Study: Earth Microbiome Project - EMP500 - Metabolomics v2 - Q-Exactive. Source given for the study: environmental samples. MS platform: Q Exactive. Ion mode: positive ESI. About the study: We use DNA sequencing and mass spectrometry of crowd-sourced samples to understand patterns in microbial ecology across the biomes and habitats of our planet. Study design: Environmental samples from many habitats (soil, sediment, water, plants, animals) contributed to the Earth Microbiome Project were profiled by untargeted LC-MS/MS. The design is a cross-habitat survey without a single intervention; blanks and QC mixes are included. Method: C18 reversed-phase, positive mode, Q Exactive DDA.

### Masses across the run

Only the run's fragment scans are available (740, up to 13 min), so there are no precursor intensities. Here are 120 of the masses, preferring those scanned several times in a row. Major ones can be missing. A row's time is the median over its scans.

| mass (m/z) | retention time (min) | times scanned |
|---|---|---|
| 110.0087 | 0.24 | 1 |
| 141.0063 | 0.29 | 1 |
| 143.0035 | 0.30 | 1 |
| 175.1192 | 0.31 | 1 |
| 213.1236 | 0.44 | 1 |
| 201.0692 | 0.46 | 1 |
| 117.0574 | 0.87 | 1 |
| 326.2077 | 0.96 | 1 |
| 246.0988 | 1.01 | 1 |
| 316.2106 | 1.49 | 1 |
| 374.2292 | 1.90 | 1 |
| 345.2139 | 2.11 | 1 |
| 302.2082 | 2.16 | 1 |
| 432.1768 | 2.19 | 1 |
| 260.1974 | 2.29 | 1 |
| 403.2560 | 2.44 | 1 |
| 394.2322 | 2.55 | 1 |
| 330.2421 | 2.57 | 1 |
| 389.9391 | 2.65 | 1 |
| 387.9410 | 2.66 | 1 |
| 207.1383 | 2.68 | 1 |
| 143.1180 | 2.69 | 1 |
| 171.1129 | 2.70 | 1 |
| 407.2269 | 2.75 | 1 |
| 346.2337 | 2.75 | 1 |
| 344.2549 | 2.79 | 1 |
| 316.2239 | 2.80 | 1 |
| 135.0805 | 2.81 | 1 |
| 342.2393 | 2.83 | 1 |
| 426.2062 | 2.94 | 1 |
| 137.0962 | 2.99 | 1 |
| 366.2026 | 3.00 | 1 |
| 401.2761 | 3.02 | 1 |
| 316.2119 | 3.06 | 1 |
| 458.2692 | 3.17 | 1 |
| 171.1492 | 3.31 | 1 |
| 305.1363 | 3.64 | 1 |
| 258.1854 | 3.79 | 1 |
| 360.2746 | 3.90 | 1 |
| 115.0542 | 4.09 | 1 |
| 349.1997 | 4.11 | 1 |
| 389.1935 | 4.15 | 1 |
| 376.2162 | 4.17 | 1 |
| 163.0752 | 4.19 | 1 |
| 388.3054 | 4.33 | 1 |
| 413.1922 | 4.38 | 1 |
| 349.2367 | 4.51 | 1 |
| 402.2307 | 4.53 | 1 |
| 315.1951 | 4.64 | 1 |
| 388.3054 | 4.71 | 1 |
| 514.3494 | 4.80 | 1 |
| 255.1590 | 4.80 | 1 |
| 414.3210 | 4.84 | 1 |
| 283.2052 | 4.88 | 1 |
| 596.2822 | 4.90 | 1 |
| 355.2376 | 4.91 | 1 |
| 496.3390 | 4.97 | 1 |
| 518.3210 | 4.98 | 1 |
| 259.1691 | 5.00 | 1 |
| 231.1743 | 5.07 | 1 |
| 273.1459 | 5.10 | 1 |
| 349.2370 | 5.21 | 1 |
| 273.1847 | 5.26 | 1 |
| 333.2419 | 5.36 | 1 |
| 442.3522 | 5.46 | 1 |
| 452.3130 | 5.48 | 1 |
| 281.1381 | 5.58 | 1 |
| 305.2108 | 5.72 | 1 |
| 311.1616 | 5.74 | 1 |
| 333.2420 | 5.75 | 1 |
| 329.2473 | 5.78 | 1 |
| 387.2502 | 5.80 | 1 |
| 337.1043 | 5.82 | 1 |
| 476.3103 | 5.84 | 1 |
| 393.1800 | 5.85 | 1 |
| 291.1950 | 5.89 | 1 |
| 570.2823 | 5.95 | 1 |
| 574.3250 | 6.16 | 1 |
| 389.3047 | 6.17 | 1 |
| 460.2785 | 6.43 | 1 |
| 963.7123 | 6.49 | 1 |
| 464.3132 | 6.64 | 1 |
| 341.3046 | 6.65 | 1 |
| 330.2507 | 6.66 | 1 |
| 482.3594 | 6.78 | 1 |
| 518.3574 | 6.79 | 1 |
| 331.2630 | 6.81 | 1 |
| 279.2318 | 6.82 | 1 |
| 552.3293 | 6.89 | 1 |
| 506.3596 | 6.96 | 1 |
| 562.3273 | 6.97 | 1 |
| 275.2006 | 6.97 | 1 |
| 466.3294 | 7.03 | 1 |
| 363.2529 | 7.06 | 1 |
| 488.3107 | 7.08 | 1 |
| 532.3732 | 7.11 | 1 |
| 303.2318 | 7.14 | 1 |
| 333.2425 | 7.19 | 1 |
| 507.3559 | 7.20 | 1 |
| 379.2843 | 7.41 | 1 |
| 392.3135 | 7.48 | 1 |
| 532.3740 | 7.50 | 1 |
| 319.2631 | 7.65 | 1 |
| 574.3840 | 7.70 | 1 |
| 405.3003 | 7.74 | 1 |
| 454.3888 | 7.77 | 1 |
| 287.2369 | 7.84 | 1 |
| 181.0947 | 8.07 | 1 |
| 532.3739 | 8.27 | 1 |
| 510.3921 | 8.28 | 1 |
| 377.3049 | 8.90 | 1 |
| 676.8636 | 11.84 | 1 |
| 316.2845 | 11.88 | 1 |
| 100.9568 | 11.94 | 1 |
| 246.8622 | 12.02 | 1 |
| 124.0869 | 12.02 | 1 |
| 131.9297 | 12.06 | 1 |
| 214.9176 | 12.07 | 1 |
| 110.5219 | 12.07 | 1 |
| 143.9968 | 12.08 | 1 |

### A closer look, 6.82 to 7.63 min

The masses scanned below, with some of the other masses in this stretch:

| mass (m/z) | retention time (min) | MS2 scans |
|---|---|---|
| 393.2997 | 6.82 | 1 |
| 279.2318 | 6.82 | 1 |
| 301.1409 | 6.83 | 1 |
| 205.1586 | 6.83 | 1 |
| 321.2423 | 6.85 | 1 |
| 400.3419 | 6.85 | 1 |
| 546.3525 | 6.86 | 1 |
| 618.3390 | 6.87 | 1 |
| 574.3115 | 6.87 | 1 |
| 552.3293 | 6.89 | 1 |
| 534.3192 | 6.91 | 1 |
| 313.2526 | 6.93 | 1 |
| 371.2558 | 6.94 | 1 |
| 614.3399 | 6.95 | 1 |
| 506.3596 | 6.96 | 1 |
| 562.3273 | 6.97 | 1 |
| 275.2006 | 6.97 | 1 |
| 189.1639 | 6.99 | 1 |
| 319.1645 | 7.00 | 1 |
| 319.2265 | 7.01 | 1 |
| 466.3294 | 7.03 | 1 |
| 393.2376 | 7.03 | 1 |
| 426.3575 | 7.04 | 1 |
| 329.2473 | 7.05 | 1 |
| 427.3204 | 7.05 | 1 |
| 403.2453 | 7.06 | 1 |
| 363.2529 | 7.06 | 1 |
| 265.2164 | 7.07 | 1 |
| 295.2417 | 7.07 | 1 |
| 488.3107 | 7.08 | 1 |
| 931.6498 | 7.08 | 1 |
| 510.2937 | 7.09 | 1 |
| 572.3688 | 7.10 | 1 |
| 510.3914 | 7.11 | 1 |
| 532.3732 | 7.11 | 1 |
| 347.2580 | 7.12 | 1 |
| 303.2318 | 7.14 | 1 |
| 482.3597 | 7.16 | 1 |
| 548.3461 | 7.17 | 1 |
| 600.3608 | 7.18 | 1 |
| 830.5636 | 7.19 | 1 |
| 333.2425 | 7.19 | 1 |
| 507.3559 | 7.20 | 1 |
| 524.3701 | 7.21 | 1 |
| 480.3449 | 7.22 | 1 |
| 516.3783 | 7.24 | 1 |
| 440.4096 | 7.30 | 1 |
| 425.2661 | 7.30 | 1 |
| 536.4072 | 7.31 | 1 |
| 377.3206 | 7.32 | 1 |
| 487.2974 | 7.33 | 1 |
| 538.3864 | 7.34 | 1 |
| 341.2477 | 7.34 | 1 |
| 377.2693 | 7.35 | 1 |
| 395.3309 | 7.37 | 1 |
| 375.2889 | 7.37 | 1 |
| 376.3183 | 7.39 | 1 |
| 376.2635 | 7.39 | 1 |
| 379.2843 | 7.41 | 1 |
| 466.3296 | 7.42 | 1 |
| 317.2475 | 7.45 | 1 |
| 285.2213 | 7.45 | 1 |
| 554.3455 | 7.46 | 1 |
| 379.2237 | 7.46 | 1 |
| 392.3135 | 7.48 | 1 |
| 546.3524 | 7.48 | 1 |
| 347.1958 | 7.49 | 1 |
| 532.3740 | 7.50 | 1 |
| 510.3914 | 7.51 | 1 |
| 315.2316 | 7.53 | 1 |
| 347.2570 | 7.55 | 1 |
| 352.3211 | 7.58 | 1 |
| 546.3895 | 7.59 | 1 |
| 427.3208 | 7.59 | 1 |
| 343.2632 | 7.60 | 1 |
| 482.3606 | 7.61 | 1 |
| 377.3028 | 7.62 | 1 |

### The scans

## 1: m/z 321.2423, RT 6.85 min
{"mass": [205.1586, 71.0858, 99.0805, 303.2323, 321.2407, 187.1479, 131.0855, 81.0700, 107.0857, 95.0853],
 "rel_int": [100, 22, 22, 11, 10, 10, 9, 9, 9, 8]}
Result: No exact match. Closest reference: FA 18:3;O ([M+H]+ 295.2268), shifted by +26.0157 (+C2H2). Ion C20H33O3+, neutral C20H32O3. Most simply C2H2 more (two carbons and a double bond), position undetermined. The formula is firmer than the structure.
Assigned peaks:
  71.0858: C5H11+
  81.0700: C6H9+
  95.0853: C7H11+
  99.0805: C6H11O+
  107.0857: C8H11+
  131.0855: C10H11+
  187.1479: C14H19+
  205.1586: C14H21O+
  303.2323: C20H31O2+ (loss of H2O)
  321.2407: C20H33O3+ precursor

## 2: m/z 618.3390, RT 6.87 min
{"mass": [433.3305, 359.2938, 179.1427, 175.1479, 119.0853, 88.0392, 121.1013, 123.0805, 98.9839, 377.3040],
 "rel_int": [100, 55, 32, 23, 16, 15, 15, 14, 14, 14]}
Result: phosphatidylserine; PS 24:3; C30H52NO10P; [M+H]+.
Assigned peaks:
  88.0392: C3H6NO2+
  98.9839: H4O4P+
  119.0853: C9H11+
  121.1013: C9H13+
  123.0805: C8H11O+
  175.1479: C13H19+
  179.1427: C12H19O+
  359.2938: C24H39O2+
  377.3040: C24H41O3+
  433.3305: C27H45O4+

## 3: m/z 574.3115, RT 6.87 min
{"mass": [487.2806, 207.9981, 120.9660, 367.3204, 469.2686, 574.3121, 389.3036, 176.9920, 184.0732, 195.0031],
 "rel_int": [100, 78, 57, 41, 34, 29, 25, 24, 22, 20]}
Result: Ion C26H50NNaO9P+, likely [M+Na]+ of C26H50NO9P; structure open. Class: Glycerophospholipids.
Assigned peaks:
  176.9920: C3H7NaO5P+
  195.0031: C3H9NaO6P+
  207.9981: C3H8NNaO6P+
  367.3204: C23H43O3+
  469.2686: C23H43NaO6P+
  574.3121: C26H50NNaO9P+ precursor

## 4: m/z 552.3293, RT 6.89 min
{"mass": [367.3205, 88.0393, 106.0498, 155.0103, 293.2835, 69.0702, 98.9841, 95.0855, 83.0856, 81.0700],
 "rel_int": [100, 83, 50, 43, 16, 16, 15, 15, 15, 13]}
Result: Comes out with scan 3, and together they fit one molecule, C26H50NO9P, as [M+Na]+ there and [M+H]+ here. A weak lead: LPS 20:1, C26H50NO9P, [M+H]+.
Assigned peaks:
  69.0702: C5H9+
  81.0700: C6H9+
  83.0856: C6H11+
  88.0393: C3H6NO2+
  95.0855: C7H11+
  98.9841: H4O4P+
  106.0498: C3H8NO3+
  155.0103: C3H8O5P+
  293.2835: C20H37O+
  367.3205: C23H43O3+

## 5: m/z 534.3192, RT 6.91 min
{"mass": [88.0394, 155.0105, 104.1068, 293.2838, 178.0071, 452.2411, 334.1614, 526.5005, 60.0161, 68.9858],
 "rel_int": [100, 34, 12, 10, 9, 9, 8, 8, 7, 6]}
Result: A weak lead: LPS 20:1, C26H50NO9P, [M+H-H2O]+. Another ion of the same compound would help confirm this.
Assigned peaks:
  88.0394: C3H6NO2+
  104.1068: C5H14NO+
  155.0105: C3H8O5P+
  293.2838: C20H37O+
  334.1614: C11H29NO8P+
  452.2411: C20H39NO8P+ (loss of C6H10)

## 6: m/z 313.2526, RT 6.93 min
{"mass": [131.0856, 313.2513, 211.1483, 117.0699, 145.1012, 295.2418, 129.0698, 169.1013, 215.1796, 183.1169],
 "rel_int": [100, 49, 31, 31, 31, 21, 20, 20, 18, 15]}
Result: Composition C22H33O+; not identified further.
Assigned peaks:
  117.0699: C9H9+
  129.0698: C10H9+
  131.0856: C10H11+
  145.1012: C11H13+
  169.1013: C13H13+
  183.1169: C14H15+
  211.1483: C16H19+
  215.1796: C16H23+ (loss of C6H10O)
  295.2418: C22H31+ (loss of H2O)
  313.2513: C22H33O+ precursor

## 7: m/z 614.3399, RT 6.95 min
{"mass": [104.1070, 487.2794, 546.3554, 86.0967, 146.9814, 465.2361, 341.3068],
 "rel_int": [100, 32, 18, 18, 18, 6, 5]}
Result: Fragments with one fitting formula: 104.1070 C5H14NO+, 86.0967 C5H12N+. No confident formula. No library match.

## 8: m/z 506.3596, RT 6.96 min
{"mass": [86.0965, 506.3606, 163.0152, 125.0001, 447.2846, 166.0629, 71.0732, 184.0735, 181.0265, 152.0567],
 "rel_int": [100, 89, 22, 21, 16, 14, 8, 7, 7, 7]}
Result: Composition C26H53NO6P+; not identified further.
Assigned peaks:
  86.0965: C5H12N+
  125.0001: C2H6O4P+
  163.0152: C5H8O4P+
  166.0629: C5H13NO3P+
  181.0265: C5H10O5P+
  184.0735: C5H15NO4P+
  506.3606: C26H53NO6P+ precursor

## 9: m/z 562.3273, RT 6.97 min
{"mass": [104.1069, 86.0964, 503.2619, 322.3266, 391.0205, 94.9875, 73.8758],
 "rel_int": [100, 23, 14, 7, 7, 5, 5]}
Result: A weak lead: LPC 18:0, C26H54NO7P, [M+K]+.
Assigned peaks:
  86.0964: C5H12N+
  104.1069: C5H14NO+

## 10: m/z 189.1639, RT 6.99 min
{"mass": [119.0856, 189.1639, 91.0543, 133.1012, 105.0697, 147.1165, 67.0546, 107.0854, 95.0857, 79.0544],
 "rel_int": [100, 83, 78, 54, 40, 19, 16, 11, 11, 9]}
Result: Composition C14H21+; not identified further.
Assigned peaks:
  67.0546: C5H7+
  79.0544: C6H7+
  91.0543: C7H7+ (loss of C7H14)
  95.0857: C7H11+ (loss of C7H10)
  105.0697: C8H9+ (loss of C6H12)
  107.0854: C8H11+ (loss of C6H10)
  119.0856: C9H11+ (loss of C5H10)
  133.1012: C10H13+ (loss of C4H8)
  147.1165: C11H15+ (loss of C3H6)
  189.1639: C14H21+ precursor

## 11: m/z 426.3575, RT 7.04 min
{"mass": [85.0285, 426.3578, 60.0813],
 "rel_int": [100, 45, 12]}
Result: Composition C25H48NO4+; not identified further. Class: Fatty Acyls.
Assigned peaks:
  60.0813: C3H10N+
  85.0285: C4H5O2+
  426.3578: C25H48NO4+ precursor

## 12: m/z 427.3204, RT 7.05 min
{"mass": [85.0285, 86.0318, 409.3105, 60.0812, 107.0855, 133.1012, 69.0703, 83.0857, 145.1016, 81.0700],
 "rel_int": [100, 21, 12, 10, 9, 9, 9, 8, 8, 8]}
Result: Tentative composition C28H43O3+.
Assigned peaks:
  69.0703: C5H9+
  81.0700: C6H9+
  83.0857: C6H11+
  85.0285: C4H5O2+
  107.0855: C8H11+
  133.1012: C10H13+
  145.1016: C11H13+
  409.3105: C28H41O2+ (loss of H2O)

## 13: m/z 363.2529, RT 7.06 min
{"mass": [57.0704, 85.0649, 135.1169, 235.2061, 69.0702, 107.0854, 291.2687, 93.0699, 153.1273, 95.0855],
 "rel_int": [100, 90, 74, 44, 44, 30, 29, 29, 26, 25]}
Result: Composition C22H35O4+; not identified further.
Assigned peaks:
  57.0704: C4H9+
  69.0702: C5H9+
  85.0649: C5H9O+
  93.0699: C7H9+
  95.0855: C7H11+
  107.0854: C8H11+
  135.1169: C10H15+
  153.1273: C10H17O+
  235.2061: C16H27O+
  291.2687: C20H35O+ (loss of C2O3)

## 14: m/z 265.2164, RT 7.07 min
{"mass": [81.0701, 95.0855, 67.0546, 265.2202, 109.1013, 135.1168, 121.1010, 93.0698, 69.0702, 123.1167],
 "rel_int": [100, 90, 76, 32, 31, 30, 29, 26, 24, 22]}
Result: Composition C17H29O2+; not identified further. Class: Fatty Acyls.
Assigned peaks:
  67.0546: C5H7+
  69.0702: C5H9+
  81.0701: C6H9+
  93.0698: C7H9+
  95.0855: C7H11+
  109.1013: C8H13+
  121.1010: C9H13+
  123.1167: C9H15+
  135.1168: C10H15+

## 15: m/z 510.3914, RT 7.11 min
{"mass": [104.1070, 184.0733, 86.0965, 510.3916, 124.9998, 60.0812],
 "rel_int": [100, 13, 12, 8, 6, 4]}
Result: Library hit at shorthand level: LPC O-18:0 | C26H56NO6P | [M+H]+.
Assigned peaks:
  60.0812: C3H10N+
  86.0965: C5H12N+
  104.1070: C5H14NO+
  124.9998: C2H6O4P+
  184.0733: C5H15NO4P+
  510.3916: C26H57NO6P+ precursor

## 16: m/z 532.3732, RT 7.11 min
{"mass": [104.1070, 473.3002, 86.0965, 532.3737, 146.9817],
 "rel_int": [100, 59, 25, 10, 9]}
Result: Appears at about the same time as scan 15, and together they fit one molecule, C26H56NO6P, as [M+H]+ there and [M+Na]+ here. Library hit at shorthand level: LPC O-18:0 | C26H56NO6P | [M+Na]+. The spectrum gives chain length, not branching or attachment site.
Assigned peaks:
  86.0965: C5H12N+
  104.1070: C5H14NO+
  146.9817: C2H5NaO4P+
  473.3002: C23H47NaO6P+ (loss of C3H9N)
  532.3737: C26H56NNaO6P+ precursor

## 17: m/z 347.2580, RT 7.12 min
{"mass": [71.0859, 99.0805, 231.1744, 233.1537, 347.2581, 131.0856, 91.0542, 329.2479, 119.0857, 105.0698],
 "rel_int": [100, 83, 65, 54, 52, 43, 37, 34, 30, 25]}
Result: Composition C22H35O3+; not identified further.
Assigned peaks:
  71.0859: C5H11+
  91.0542: C7H7+
  99.0805: C6H11O+
  105.0698: C8H9+
  119.0857: C9H11+
  131.0856: C10H11+
  231.1744: C16H23O+
  233.1537: C15H21O2+
  329.2479: C22H33O2+ (loss of H2O)
  347.2581: C22H35O3+ precursor

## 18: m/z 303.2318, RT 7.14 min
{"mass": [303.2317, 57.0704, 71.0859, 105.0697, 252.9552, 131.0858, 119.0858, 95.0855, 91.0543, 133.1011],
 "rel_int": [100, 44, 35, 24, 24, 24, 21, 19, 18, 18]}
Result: Fragments with one fitting formula: 133.1011 C10H13+, 131.0858 C10H11+, 119.0858 C9H11+, 105.0697 C8H9+, 95.0855 C7H11+, 91.0543 C7H7+, 71.0859 C5H11+, 57.0704 C4H9+. No confident formula. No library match.

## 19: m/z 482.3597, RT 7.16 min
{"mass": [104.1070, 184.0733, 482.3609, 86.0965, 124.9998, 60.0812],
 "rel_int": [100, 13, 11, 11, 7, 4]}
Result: Lipid LPC O-16:0 (C24H52NO6P, [M+H]+), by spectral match. Belongs to ether lysophosphatidylcholine.
Assigned peaks:
  60.0812: C3H10N+
  86.0965: C5H12N+
  104.1070: C5H14NO+
  124.9998: C2H6O4P+
  184.0733: C5H15NO4P+
  482.3609: C24H53NO6P+ precursor

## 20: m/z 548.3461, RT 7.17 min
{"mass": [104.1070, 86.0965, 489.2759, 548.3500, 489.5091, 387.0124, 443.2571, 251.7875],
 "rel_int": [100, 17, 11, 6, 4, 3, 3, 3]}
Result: Elutes with scan 15, and the two masses fit one molecule, C26H56NO6P, as [M+H]+ there and [M+K]+ here. From this scan alone: Fragments with one fitting formula: 104.1070 C5H14NO+, 86.0965 C5H12N+. No confident formula. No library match.

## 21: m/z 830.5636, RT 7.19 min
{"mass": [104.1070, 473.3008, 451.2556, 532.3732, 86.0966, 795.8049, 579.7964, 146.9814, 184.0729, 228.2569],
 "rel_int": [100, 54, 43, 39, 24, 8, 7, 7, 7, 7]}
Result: Fragments with one fitting formula: 104.1070 C5H14NO+, 86.0966 C5H12N+. No confident formula. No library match.

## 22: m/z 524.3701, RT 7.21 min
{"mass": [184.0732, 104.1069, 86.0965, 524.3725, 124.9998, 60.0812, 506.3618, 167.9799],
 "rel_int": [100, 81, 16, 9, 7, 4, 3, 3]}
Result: lysophosphatidylcholine; LPC 18:0; C26H54NO7P; [M+H]+. Branching and the place of the chain on the backbone are not determined.
Assigned peaks:
  86.0965: C5H12N+
  104.1069: C5H14NO+
  124.9998: C2H6O4P+
  184.0732: C5H15NO4P+
  524.3725: C26H55NO7P+ precursor

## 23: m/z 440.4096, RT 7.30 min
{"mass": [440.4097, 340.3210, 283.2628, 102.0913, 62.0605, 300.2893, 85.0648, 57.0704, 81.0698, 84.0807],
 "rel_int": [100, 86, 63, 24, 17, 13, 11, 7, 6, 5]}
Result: Ion C27H54NO3+, likely [M+H]+ of C27H53NO3; structure open. Class: Fatty Acyls.
Possible structures for C27H53NO3 [M+H]+ (probability):
  CCCCCCCCCCCCCCCC(=O)OCCN1C(C)(C)CC(O)CC1(C)C (in silico): 20%
  other: 80%
Assigned peaks:
  57.0704: C4H9+
  62.0605: C2H8NO+
  81.0698: C6H9+
  84.0807: C5H10N+
  85.0648: C5H9O+
  102.0913: C5H12NO+
  283.2628: C18H35O2+
  300.2893: C18H38NO2+
  340.3210: C21H42NO2+
  440.4097: C27H54NO3+ precursor

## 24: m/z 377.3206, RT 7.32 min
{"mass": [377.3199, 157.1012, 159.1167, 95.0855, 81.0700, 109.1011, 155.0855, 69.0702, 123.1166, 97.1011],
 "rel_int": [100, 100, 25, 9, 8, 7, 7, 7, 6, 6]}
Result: Composition C28H41+; not identified further. Class: Steroids and steroid derivatives.
Assigned peaks:
  69.0702: C5H9+
  81.0700: C6H9+
  95.0855: C7H11+
  97.1011: C7H13+
  109.1011: C8H13+
  123.1166: C9H15+
  155.0855: C12H11+
  157.1012: C12H13+
  159.1167: C12H15+
  377.3199: C28H41+ precursor

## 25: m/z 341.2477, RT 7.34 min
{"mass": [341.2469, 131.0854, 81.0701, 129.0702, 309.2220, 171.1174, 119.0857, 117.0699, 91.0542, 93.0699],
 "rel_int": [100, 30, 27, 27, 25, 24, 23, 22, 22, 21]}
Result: Composition C23H33O2+; not identified further.
Assigned peaks:
  81.0701: C6H9+
  91.0542: C7H7+
  93.0699: C7H9+
  117.0699: C9H9+
  119.0857: C9H11+
  129.0702: C10H9+
  131.0854: C10H11+
  171.1174: C13H15+
  309.2220: C22H29O+ (loss of CH4O)
  341.2469: C23H33O2+ precursor

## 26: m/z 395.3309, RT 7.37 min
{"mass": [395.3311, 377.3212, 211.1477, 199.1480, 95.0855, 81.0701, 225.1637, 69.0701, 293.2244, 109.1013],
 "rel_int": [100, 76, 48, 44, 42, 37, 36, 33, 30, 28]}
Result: Composition C28H43O+; not identified further. Class: Steroids and steroid derivatives.
Assigned peaks:
  69.0701: C5H9+
  81.0701: C6H9+
  95.0855: C7H11+
  109.1013: C8H13+
  199.1480: C15H19+
  211.1477: C16H19+
  225.1637: C17H21+
  377.3212: C28H41+ (loss of H2O)
  395.3311: C28H43O+ precursor

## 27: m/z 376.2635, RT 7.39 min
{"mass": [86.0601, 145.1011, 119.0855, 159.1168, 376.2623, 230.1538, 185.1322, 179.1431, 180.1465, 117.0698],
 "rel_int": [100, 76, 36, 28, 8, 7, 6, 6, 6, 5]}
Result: Tentative composition C26H34NO+.
Assigned peaks:
  86.0601: C4H8NO+
  117.0698: C9H9+
  119.0855: C9H11+
  145.1011: C11H13+
  159.1168: C12H15+
  179.1431: C12H19O+
  185.1322: C14H17+
  230.1538: C15H20NO+
  376.2623: C26H34NO+ precursor

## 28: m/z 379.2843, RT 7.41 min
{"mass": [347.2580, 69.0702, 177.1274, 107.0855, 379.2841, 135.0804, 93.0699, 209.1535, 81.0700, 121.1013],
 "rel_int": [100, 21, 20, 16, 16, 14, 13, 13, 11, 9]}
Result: Composition C23H39O4+; not identified further.
Assigned peaks:
  69.0702: C5H9+
  81.0700: C6H9+
  93.0699: C7H9+
  107.0855: C8H11+
  121.1013: C9H13+
  135.0804: C9H11O+
  177.1274: C12H17O+
  209.1535: C13H21O2+
  347.2580: C22H35O3+ (loss of CH4O)
  379.2841: C23H39O4+ precursor

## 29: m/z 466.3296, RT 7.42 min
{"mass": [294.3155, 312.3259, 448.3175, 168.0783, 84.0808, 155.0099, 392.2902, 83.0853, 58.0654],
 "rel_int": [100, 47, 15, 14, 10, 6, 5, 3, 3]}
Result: Ion C23H49NO6P+, likely [M+H]+ of C23H48NO6P; structure open.
Assigned peaks:
  84.0808: C5H10N+
  155.0099: C3H8O5P+
  168.0783: C5H15NO3P+
  294.3155: C20H40N+
  312.3259: C20H42NO+
  448.3175: C23H47NO5P+ (loss of H2O)

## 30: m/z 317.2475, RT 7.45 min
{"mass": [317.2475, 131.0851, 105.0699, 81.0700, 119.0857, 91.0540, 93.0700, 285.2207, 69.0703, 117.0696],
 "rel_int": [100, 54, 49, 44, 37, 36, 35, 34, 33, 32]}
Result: Composition C21H33O2+; not identified further.
Assigned peaks:
  69.0703: C5H9+
  81.0700: C6H9+
  91.0540: C7H7+
  93.0700: C7H9+
  105.0699: C8H9+
  117.0696: C9H9+
  119.0857: C9H11+
  131.0851: C10H11+
  285.2207: C20H29O+ (loss of CH4O)
  317.2475: C21H33O2+ precursor

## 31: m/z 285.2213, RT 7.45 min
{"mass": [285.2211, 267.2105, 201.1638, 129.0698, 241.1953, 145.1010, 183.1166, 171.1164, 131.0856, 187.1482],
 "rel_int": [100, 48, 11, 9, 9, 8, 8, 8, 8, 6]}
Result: Composition C20H29O+; not identified further.
Assigned peaks:
  129.0698: C10H9+
  131.0856: C10H11+
  145.1010: C11H13+
  171.1164: C13H15+
  183.1166: C14H15+
  187.1482: C14H19+ (loss of C6H10O)
  201.1638: C15H21+ (loss of C5H8O)
  241.1953: C18H25+ (loss of C2H4O)
  267.2105: C20H27+ (loss of H2O)
  285.2211: C20H29O+ precursor

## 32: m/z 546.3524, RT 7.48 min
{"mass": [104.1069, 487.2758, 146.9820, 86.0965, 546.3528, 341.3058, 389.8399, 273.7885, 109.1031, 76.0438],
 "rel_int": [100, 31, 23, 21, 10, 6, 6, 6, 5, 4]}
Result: LPC 18:0, C26H54NO7P, [M+Na]+ (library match).
Assigned peaks:
  86.0965: C5H12N+
  104.1069: C5H14NO+
  146.9820: C2H5NaO4P+
  341.3058: C21H41O3+
  546.3528: C26H54NNaO7P+ precursor

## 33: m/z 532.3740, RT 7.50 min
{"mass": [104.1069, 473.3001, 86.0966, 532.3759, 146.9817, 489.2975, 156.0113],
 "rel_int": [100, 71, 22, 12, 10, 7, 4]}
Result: Probably LPC O-18:0, C26H56NO6P, as [M+Na]+.
Assigned peaks:
  86.0966: C5H12N+
  104.1069: C5H14NO+
  146.9817: C2H5NaO4P+
  473.3001: C23H47NaO6P+ (loss of C3H9N)
  532.3759: C26H56NNaO6P+ precursor

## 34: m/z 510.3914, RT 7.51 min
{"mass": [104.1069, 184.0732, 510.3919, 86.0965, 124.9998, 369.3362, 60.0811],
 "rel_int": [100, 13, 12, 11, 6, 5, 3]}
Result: Comes out with scan 33, and together they fit one molecule, C26H56NO6P, as [M+Na]+ there and [M+H]+ here. That would make the ion C26H57NO6P+.
Assigned peaks:
  86.0965: C5H12N+
  104.1069: C5H14NO+
  124.9998: C2H6O4P+
  184.0732: C5H15NO4P+
  369.3362: C23H45O3+
  510.3919: C26H57NO6P+ precursor

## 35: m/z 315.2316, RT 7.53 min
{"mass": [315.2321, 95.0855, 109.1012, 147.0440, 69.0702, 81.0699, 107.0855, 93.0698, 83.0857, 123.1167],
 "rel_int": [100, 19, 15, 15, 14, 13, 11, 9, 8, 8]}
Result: Composition C21H31O2+; not identified further.
Assigned peaks:
  69.0702: C5H9+
  81.0699: C6H9+
  83.0857: C6H11+
  93.0698: C7H9+
  95.0855: C7H11+
  107.0855: C8H11+
  109.1012: C8H13+
  123.1167: C9H15+
  147.0440: C9H7O2+
  315.2321: C21H31O2+ precursor

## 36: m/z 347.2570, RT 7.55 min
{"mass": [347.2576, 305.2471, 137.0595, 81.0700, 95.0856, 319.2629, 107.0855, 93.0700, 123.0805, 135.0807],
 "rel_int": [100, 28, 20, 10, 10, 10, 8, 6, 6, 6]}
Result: Composition C22H35O3+; not identified further.
Assigned peaks:
  81.0700: C6H9+
  93.0700: C7H9+
  95.0856: C7H11+
  107.0855: C8H11+
  123.0805: C8H11O+
  135.0807: C9H11O+
  137.0595: C8H9O2+
  305.2471: C20H33O2+ (loss of C2H2O)
  319.2629: C21H35O2+ (loss of CO)
  347.2576: C22H35O3+ precursor

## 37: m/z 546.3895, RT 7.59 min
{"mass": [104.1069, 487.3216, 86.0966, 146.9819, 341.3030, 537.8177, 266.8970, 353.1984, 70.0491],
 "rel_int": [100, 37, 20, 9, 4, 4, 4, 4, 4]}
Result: Tentatively Edelfosine, CCCCCCCCCCCCCCCCCCOCC(COP(=O)([O-])OCC[N+](C)(C)C)OC or a related isomer (C27H58NO6P, [M+Na]+). Class: Glycerophospholipids.
Assigned peaks:
  86.0966: C5H12N+
  104.1069: C5H14NO+
  146.9819: C2H5NaO4P+

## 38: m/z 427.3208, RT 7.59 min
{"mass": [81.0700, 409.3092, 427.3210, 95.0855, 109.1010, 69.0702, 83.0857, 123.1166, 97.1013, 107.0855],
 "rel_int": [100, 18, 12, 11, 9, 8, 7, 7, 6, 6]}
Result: Composition C28H43O3+; not identified further. Class: Steroids and steroid derivatives.
Assigned peaks:
  69.0702: C5H9+
  81.0700: C6H9+
  83.0857: C6H11+
  95.0855: C7H11+
  97.1013: C7H13+
  107.0855: C8H11+
  109.1010: C8H13+
  123.1166: C9H15+
  409.3092: C28H41O2+ (loss of H2O)
  427.3210: C28H43O3+ precursor

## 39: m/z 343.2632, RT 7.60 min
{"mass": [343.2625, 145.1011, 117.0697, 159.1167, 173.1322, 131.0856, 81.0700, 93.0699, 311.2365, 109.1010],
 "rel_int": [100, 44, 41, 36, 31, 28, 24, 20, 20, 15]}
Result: Composition C23H35O2+; not identified further.
Assigned peaks:
  81.0700: C6H9+
  93.0699: C7H9+
  109.1010: C8H13+
  117.0697: C9H9+
  131.0856: C10H11+
  145.1011: C11H13+
  159.1167: C12H15+
  173.1322: C13H17+
  311.2365: C22H31O+ (loss of CH4O)
  343.2625: C23H35O2+ precursor

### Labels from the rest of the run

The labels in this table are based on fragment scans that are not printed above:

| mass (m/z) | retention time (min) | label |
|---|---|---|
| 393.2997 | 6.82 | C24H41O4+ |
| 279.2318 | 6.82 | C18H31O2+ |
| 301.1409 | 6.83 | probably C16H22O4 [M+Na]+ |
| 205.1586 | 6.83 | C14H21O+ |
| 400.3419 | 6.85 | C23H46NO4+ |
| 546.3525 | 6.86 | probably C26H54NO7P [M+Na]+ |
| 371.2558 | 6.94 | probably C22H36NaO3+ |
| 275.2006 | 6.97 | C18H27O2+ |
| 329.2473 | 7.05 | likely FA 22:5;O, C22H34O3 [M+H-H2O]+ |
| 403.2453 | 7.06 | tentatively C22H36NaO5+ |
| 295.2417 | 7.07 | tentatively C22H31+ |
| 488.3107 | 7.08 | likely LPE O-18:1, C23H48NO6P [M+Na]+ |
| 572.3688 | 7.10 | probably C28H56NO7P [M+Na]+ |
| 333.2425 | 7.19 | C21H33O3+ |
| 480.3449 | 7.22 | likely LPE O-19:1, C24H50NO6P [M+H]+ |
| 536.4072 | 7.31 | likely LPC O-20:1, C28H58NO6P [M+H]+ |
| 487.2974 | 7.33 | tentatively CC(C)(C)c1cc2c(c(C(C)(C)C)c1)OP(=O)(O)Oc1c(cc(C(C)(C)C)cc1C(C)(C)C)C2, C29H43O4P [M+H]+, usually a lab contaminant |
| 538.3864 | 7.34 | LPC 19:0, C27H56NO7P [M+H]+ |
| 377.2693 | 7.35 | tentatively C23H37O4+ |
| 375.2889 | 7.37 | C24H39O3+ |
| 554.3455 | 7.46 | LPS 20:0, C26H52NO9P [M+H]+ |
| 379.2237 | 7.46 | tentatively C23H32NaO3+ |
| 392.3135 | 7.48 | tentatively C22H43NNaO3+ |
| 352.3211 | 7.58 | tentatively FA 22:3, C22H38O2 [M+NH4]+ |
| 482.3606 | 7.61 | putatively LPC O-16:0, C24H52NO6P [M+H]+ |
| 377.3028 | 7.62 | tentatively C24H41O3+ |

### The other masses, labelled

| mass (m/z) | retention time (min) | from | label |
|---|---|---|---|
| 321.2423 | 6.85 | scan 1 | probably C20H32O3 [M+H]+ |
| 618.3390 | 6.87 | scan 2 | PS 24:3, C30H52NO10P [M+H]+ |
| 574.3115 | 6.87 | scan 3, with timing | probably [M+Na]+ of the molecule that gives 552.3293 (tentatively LPS 20:1) |
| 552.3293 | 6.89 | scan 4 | tentatively LPS 20:1, C26H50NO9P [M+H]+ |
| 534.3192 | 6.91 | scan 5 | tentatively LPS 20:1, C26H50NO9P [M+H-H2O]+ |
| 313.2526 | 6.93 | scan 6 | C22H33O+ |
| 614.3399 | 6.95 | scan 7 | unassigned |
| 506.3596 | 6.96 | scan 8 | C26H53NO6P+ |
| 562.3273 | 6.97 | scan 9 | tentatively LPC 18:0, C26H54NO7P [M+K]+ |
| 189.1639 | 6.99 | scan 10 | C14H21+ |
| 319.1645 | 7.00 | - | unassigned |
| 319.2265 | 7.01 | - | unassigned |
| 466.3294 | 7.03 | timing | probably [M+H]+ of the molecule that gives 488.3107 (likely LPE O-18:1) |
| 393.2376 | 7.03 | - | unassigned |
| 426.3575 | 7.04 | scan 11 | C25H48NO4+ |
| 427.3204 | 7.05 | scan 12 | tentatively C28H43O3+ |
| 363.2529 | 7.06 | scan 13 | C22H35O4+ |
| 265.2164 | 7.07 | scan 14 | C17H29O2+ |
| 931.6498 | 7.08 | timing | probably [2M+H]+ of the molecule that gives 488.3107 (likely LPE O-18:1) |
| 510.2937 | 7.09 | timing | probably [M+2Na-H]+ of the molecule that gives 488.3107 (likely LPE O-18:1) |
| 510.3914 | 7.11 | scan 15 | putatively LPC O-18:0, C26H56NO6P [M+H]+ |
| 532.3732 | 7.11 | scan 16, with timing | probably [M+Na]+ of the molecule that gives 510.3914 (putatively LPC O-18:0) |
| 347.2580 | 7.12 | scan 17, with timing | probably [M+H]+ of the molecule that gives 329.2473 (likely FA 22:5;O) |
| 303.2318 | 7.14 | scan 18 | unassigned |
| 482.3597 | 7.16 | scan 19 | putatively LPC O-16:0, C24H52NO6P [M+H]+ |
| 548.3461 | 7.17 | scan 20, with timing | probably [M+K]+ of the molecule that gives 510.3914 (putatively LPC O-18:0) |
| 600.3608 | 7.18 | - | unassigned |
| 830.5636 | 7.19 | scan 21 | unassigned |
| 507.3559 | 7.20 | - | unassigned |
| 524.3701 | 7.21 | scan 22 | LPC 18:0, C26H54NO7P [M+H]+ |
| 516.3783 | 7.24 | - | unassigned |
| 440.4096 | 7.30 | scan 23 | probably C27H53NO3 [M+H]+ |
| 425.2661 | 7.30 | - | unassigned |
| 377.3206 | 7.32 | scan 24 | C28H41+ |
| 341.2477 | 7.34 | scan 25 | C23H33O2+ |
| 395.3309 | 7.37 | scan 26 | C28H43O+ |
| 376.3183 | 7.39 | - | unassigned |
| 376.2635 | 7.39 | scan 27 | tentatively C26H34NO+ |
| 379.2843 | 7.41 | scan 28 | C23H39O4+ |
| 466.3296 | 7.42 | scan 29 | probably C23H48NO6P [M+H]+ |
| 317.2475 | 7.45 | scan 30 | C21H33O2+ |
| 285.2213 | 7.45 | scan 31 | C20H29O+ |
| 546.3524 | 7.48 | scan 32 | putatively LPC 18:0, C26H54NO7P [M+Na]+ |
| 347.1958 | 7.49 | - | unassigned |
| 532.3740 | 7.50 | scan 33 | likely LPC O-18:0, C26H56NO6P [M+Na]+ |
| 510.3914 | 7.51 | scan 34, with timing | probably [M+H]+ of the molecule that gives 532.3740 (likely LPC O-18:0) |
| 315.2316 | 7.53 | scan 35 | C21H31O2+ |
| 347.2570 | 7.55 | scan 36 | C22H35O3+ |
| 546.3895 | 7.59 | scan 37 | tentatively Edelfosine or an isomer, C27H58NO6P [M+Na]+ |
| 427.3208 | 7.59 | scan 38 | C28H43O3+ |
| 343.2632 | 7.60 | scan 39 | C23H35O2+ |

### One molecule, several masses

- At 6.89 min, 2 masses probably come from one molecule, tentatively LPS 20:1 (C26H50NO9P): 552.3293 [M+H]+ and 574.3115 [M+Na]+.
- At 7.05 min, 2 masses probably come from one molecule, likely FA 22:5;O (C22H34O3): 329.2473 [M+H-H2O]+ and 347.2580 [M+H]+.
- At 7.08 min, 4 masses probably come from one molecule, likely LPE O-18:1 (C23H48NO6P): 488.3107 [M+Na]+, 466.3294 [M+H]+, 510.2937 [M+2Na-H]+ and 931.6498 [2M+H]+.
- At 7.11 min, 3 masses probably come from one molecule, putatively LPC O-18:0 (C26H56NO6P): 510.3914 [M+H]+, 532.3732 [M+Na]+ and 548.3461 [M+K]+.
- At 7.50 min, 2 masses probably come from one molecule, likely LPC O-18:0 (C26H56NO6P): 532.3740 [M+Na]+ and 510.3914 [M+H]+.